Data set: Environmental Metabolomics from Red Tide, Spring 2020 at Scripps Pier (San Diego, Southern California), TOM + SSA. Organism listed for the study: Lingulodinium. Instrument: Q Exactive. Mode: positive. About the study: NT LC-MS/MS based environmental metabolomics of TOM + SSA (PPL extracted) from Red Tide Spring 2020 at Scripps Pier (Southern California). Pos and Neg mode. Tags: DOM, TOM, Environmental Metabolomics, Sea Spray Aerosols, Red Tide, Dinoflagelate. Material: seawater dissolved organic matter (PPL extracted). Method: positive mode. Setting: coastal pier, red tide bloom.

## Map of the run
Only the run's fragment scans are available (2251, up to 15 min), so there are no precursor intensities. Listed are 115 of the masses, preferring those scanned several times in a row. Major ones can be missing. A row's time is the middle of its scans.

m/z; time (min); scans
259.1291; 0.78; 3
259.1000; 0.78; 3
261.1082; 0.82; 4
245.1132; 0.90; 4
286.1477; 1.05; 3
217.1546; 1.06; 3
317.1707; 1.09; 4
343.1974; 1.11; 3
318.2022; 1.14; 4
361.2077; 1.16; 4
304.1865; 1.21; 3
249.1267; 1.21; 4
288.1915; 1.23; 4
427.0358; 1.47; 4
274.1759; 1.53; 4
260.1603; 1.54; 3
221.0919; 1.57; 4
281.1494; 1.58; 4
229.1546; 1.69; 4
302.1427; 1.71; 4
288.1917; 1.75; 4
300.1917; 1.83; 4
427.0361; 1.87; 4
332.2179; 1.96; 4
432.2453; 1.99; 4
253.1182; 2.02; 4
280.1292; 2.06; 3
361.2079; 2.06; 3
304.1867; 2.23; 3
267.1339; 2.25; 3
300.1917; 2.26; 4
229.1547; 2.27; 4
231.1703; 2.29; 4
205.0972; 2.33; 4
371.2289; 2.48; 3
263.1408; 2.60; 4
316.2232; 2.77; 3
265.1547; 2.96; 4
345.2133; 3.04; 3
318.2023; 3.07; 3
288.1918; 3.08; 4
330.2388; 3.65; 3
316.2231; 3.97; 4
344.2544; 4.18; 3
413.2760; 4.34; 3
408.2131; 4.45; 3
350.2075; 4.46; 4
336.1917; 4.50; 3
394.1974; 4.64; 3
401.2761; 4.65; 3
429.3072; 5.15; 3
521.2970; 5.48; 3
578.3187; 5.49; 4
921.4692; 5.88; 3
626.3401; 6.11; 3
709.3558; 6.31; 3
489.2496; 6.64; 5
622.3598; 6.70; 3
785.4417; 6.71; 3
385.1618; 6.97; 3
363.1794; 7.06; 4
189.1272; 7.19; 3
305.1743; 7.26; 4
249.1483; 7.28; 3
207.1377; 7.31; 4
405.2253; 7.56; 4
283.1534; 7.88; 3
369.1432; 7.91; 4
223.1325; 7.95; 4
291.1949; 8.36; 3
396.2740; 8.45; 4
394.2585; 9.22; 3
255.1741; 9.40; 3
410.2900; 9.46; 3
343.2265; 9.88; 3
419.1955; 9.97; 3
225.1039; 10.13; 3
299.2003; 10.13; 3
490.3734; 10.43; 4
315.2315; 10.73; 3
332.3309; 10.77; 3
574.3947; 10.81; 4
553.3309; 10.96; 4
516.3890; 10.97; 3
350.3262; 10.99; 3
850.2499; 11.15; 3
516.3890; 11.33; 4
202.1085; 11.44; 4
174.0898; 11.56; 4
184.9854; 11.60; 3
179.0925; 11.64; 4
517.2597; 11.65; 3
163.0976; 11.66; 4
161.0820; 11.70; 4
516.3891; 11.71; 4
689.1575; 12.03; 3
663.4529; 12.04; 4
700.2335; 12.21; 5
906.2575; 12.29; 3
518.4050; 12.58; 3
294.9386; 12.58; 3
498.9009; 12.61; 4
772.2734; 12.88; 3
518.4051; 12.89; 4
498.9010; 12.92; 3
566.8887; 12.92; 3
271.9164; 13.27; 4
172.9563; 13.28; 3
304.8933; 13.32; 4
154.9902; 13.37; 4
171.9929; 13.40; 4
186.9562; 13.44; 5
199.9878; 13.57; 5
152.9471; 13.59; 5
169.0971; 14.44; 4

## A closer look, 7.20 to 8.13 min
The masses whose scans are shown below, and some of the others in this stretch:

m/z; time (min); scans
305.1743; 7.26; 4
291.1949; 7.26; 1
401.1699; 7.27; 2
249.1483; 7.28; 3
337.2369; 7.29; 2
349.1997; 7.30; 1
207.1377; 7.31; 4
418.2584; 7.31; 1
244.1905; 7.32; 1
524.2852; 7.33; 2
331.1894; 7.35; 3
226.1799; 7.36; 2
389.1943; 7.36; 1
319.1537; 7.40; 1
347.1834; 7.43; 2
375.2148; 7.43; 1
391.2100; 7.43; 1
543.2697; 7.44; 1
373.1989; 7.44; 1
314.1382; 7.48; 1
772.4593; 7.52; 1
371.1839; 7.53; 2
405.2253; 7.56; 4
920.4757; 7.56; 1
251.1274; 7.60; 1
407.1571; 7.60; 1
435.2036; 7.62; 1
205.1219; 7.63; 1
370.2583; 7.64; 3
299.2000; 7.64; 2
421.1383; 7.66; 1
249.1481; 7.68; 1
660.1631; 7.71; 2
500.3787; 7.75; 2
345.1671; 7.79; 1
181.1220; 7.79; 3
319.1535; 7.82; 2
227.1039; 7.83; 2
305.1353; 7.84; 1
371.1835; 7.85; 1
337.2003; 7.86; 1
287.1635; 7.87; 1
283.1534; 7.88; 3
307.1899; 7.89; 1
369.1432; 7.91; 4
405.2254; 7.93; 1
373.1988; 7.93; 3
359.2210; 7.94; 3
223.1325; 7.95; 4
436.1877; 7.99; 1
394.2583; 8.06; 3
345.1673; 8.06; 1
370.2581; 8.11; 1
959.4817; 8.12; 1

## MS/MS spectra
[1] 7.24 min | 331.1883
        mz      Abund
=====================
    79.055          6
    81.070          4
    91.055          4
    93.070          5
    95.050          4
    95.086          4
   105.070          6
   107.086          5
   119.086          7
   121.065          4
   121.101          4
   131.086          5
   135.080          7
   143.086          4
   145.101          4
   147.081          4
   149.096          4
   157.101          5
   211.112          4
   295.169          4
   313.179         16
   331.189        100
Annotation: Ion formula probably C18H28NaO4+. This spectrum alone may not be enough to confirm it.

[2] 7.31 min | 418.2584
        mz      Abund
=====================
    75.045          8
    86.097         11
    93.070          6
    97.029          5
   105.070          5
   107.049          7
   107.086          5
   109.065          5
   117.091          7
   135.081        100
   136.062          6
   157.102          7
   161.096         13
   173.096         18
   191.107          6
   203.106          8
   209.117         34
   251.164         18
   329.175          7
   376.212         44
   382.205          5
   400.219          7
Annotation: C24H36NO5+; most likely C24H35NO5 as [M+H]+. No structure assigned. Class: Benzene and substituted derivatives.
Possible structures for C24H35NO5 [M+H]+ (probability):
  CC(C)OCC(O)COc1ccc(C(C)(C)c2ccc(OCC(O)CN)cc2)cc1 (in silico), p=0.14
  other, p=0.86

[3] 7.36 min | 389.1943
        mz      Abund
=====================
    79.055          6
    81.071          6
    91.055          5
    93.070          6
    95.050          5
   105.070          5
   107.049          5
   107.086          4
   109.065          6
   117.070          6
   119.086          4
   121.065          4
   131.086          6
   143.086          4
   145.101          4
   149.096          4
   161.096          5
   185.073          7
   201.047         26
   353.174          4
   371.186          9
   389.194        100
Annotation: Precursor loses 2 H2O to 353.174. By mass alone: 131.086 C10H11+, 117.070 C9H9+, 109.065 C7H9O+, 93.070 C7H9+, 81.071 C6H9+.

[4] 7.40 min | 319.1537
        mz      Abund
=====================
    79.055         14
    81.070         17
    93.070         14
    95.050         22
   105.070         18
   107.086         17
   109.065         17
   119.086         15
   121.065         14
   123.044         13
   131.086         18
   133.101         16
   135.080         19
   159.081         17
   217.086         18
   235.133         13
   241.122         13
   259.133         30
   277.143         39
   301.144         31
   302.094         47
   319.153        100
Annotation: Peaks explained: 301.144 C18H21O4+, 277.143 C16H21O4+, 259.133 C16H19O3+, 95.050 C6H7O+. Composition C18H23O5+; not identified further.
Possible structures for C18H22O5 [M+H]+ (probability):
  Laurycolactone A, CC1=CC(=O)C2(C)C1CC(=O)C1(C)C3C(=O)OC(C3C)C(O)C21, p=0.12
  3-hydroxy-5,17-dioxo-4,5-secoestra-2,10-diene-3-oic acid, CC12CCC3C(=CC=C(O)C(=O)O)C(=O)CCC3C1CCC2=O, p=0.03
  other, p=0.85

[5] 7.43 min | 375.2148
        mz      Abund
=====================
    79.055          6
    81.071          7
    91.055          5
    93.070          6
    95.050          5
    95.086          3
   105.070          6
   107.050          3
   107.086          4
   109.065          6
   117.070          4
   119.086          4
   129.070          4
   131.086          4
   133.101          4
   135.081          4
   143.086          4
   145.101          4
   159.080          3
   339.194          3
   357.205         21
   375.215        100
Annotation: Ion formula probably C22H31O5+. A better scan would help confirm this.

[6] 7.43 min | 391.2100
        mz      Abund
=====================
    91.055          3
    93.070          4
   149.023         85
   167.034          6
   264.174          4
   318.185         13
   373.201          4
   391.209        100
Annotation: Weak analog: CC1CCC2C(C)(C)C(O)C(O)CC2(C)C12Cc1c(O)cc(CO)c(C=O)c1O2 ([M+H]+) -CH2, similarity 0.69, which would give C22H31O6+. Formula candidates: C22H31O6+, score 0.67. Under C22H31O6+: fragment formulas: 373.201 C22H29O5+, 167.034 C8H7O4+, 149.023 C8H5O3+, 93.070 C7H9+.

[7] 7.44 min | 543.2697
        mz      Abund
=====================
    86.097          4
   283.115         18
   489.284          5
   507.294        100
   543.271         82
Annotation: Peaks explained: 507.294 C26H44NaO8+, 283.115 C12H20NaO6+. Ion formula probably C26H45ClNaO8+.

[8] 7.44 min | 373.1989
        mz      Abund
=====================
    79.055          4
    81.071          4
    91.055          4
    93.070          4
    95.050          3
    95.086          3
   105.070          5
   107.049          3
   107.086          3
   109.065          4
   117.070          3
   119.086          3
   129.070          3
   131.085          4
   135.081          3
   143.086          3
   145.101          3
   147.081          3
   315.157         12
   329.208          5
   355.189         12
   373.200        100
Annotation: Precursor loses H2O to 355.189. By mass alone: 105.070 C8H9+, 93.070 C7H9+, 91.055 C7H7+, 81.071 C6H9+, 79.055 C6H7+. Commonly read as 91.055 (benzyl or tropylium), though other structures fit.

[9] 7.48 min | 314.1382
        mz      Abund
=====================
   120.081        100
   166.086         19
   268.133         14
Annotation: Peaks explained: 268.133 C17H18NO2+, 166.086 C9H12NO2+. C18H20NO4+; most likely C18H19NO4 as [M+H]+. No structure assigned.
Possible structures for C18H19NO4 [M+H]+ (probability):
  O=C(NC(Cc1ccccc1)C(=O)O)C(O)Cc1ccccc1 (in silico), p=0.14
  O=C(O)C(Cc1ccccc1)NC1OC(=O)C2C3C=CC(C3)C12, p=0.05
  other, p=0.81

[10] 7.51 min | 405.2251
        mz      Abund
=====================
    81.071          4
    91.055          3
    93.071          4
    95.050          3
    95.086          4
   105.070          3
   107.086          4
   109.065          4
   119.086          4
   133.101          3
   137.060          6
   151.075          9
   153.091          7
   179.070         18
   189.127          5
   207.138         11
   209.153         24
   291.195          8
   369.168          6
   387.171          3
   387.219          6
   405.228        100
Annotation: By mass alone: 109.065 C7H9O+, 107.086 C8H11+, 95.086 C7H11+, 93.071 C7H9+, 81.071 C6H9+.

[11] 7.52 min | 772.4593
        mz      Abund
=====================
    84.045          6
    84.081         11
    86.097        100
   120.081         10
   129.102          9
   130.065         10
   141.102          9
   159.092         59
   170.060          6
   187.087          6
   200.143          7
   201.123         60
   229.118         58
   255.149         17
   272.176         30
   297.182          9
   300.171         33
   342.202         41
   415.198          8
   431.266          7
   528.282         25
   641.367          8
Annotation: Assigned ions: 201.123 C9H17N2O3+, 159.092 C10H11N2+, 86.097 C5H12N+. C39H62N7O9+; most likely C39H61N7O9 as [M+H]+. No structure assigned. Class: Polypeptides.

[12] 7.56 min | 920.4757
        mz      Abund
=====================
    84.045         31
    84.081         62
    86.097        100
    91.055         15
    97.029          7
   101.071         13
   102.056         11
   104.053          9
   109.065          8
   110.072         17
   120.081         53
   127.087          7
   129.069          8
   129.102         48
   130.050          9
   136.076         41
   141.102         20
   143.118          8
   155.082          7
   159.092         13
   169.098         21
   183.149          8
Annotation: By mass alone: 169.098 C8H13N2O2+, 136.076 C8H10NO+, 86.097 C5H12N+, 84.081 C5H10N+, 84.045 C4H6NO+. Commonly read as 136.076 (tyrosine immonium), 86.097 (leucine or isoleucine immonium), 84.081 (lysine or pipecolate immonium), though other structures fit.

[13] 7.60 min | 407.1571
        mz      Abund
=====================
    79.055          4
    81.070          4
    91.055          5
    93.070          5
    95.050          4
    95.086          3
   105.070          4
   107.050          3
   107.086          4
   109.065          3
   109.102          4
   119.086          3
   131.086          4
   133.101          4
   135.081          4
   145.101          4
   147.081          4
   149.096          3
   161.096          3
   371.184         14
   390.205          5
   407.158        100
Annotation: Ion formula probably C21H24N2NaO5+. This ion alone may not settle the call.

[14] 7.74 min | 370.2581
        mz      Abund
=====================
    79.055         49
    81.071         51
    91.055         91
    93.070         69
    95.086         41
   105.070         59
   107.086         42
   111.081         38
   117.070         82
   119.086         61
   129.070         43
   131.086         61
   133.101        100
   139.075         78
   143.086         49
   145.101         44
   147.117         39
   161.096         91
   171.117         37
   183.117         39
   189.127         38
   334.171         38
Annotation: Peaks explained: 161.096 C11H13O+, 133.101 C10H13+. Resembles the [M+NH4]+ spectrum of 7-hydroxy-1,4a-dimethyl-9-oxo-7-propan-2-yl-2,3,4,4b,5,6,10,10a-octahydrophenanthrene-1-carboxylic acid (CC(C)C1(O)C=C2C(=O)CC3C(C)(C(=O)O)CCCC3(C)C2CC1, m/z 352.2482); the precursor differs by +H2O. That gives C20H36NO5+. Treat the relationship as a lead only.

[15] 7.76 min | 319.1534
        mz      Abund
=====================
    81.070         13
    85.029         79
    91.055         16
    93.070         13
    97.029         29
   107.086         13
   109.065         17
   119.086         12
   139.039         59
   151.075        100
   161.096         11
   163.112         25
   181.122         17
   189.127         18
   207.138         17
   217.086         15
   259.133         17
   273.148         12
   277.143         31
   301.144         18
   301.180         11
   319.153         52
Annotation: Assigned ions: 277.143 C16H21O4+, 151.075 C9H11O2+, 139.039 C7H7O3+, 85.029 C4H5O2+. C18H23O5+; most likely C18H22O5 as [M+H]+. No structure assigned.

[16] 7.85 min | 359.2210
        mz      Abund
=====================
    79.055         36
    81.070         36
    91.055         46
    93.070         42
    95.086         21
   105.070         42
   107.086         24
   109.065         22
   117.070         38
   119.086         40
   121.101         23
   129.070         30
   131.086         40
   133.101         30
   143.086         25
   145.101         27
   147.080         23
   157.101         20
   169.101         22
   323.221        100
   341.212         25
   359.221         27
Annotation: Assigned product ions: 105.070 C8H9+, 91.055 C7H7+. C22H31O4+; most likely C22H30O4 as [M+H]+. No structure assigned.
Possible structures for C22H30O4 [M+H]+ (probability):
  Canrenoic acid, CC12CCC(=O)C=C1C=CC1C2CCC2(C)C1CCC2(O)CCC(=O)O, p=0.23
  13-epi-13-J4-NeuroP, CCC1C(=O)C=CC1C=CC(O)CC=CCC=CCC=CCCC(=O)O, p=0.04
  other, p=0.73

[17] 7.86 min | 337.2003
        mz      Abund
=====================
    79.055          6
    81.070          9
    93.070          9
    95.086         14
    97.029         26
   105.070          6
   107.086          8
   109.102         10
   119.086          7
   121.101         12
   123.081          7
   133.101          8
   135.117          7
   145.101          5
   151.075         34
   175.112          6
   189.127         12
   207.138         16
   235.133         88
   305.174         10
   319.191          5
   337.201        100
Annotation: Fragments: 235.133 C14H19O3+, 151.075 C9H11O2+. Composition C19H29O5+; not identified further.

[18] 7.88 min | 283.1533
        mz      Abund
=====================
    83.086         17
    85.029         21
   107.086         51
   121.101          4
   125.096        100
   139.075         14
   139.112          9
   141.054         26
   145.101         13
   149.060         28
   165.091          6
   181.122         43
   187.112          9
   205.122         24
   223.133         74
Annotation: Assigned ions: 223.133 C13H19O3+, 125.096 C8H13O+. C15H23O5+; most likely C15H22O5 as [M+H]+. No structure assigned.

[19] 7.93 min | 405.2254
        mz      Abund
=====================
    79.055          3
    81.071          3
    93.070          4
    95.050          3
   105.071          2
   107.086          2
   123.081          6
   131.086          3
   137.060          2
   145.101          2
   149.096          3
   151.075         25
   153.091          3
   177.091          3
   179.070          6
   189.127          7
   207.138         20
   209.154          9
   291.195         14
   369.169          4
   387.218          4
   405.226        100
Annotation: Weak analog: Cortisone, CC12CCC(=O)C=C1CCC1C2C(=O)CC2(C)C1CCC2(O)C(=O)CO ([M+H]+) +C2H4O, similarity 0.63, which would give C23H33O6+. Formula candidates: C23H33O6+, score 0.64. Under C23H33O6+: assigned ions: 207.138 C13H19O2+, 151.075 C9H11O2+.

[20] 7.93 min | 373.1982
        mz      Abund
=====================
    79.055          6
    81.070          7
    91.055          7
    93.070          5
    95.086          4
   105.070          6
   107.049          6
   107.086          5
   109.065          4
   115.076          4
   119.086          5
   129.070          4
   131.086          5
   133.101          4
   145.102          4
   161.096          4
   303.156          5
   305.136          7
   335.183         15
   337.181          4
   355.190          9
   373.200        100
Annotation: Formula candidates: C20H30NaO5+, score 0.16. Precursor loses C5H8 to 305.136. By mass alone: 107.049 C7H7O+, 105.070 C8H9+, 91.055 C7H7+, 81.070 C6H9+, 79.055 C6H7+. Commonly read as 91.055 (benzyl or tropylium), though other structures fit.

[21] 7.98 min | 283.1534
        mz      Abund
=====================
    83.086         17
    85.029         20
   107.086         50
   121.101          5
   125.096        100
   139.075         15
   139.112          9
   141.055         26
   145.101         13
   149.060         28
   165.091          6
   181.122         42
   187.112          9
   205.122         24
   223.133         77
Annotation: Assigned ions: 223.133 C13H19O3+, 125.096 C8H13O+, 107.086 C8H11+. C15H23O5+; most likely C15H22O5 as [M+H]+. No structure assigned.

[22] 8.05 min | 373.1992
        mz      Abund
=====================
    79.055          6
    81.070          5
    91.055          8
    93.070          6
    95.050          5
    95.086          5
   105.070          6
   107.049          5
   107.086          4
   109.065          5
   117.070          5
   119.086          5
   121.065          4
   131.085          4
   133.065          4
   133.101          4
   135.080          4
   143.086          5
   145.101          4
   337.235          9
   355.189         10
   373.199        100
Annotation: Precursor loses H2O to 355.189. By mass alone: 143.086 C11H11+, 105.070 C8H9+, 93.070 C7H9+, 91.055 C7H7+, 79.055 C6H7+. Commonly read as 91.055 (benzyl or tropylium), though other structures fit.

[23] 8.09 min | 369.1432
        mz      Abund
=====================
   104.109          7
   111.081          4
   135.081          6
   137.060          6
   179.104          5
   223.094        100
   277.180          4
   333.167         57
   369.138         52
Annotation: Precursor loses HCl to 333.167. By mass alone: 135.081 C9H11O+.

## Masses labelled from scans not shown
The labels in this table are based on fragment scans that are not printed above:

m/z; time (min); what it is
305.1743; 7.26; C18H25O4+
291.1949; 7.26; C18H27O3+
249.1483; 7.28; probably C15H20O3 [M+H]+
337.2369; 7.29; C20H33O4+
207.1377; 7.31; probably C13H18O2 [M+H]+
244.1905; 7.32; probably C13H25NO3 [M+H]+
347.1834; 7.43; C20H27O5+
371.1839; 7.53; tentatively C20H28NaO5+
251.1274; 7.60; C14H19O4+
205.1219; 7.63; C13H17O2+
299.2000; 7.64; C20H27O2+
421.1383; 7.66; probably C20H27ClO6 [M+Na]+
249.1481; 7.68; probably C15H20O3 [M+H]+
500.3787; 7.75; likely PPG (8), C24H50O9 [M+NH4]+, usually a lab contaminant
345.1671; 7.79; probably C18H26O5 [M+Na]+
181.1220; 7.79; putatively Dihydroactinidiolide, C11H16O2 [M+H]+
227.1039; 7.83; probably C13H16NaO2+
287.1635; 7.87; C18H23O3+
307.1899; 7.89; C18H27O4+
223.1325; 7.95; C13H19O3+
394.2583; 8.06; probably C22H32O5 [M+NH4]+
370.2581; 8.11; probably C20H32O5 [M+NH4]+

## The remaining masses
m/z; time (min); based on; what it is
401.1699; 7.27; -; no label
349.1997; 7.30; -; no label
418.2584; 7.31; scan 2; probably C24H35NO5 [M+H]+
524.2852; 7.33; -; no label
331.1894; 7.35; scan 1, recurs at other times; tentatively C18H28NaO4+ (perhaps background, or a peak's tail)
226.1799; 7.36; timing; probably [M+H-H2O]+ of the molecule that gives 244.1905 (C13H25NO3)
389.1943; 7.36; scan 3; no label
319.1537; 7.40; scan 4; C18H23O5+
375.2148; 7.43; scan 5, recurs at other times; tentatively C22H31O5+ (perhaps background, or a peak's tail)
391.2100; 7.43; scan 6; no label
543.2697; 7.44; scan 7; tentatively C26H45ClNaO8+
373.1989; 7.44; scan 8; no label
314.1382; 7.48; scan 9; probably C18H19NO4 [M+H]+
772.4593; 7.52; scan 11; probably C39H61N7O9 [M+H]+
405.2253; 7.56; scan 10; no label
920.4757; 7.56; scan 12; no label
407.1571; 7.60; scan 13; tentatively C21H24N2NaO5+
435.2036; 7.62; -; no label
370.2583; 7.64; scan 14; C20H36NO5+
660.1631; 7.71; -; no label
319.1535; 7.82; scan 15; probably C18H22O5 [M+H]+
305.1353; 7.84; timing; probably [M+Na]+ of the molecule that gives 283.1534 (C15H22O5)
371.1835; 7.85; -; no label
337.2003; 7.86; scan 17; C19H29O5+
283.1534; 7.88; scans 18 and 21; probably C15H22O5 [M+H]+
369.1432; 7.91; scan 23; no label
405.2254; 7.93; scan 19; no label
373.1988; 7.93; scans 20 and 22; no label
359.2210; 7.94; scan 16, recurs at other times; probably C22H30O4 [M+H]+ (perhaps background, or a peak's tail)
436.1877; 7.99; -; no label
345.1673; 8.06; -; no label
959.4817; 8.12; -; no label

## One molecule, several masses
- At 7.32 min, 2 masses probably come from one molecule, C13H25NO3: 244.1905 [M+H]+ and 226.1799 [M+H-H2O]+.
- At 7.88 min, 2 masses probably come from one molecule, C15H22O5: 283.1534 [M+H]+ and 305.1353 [M+Na]+.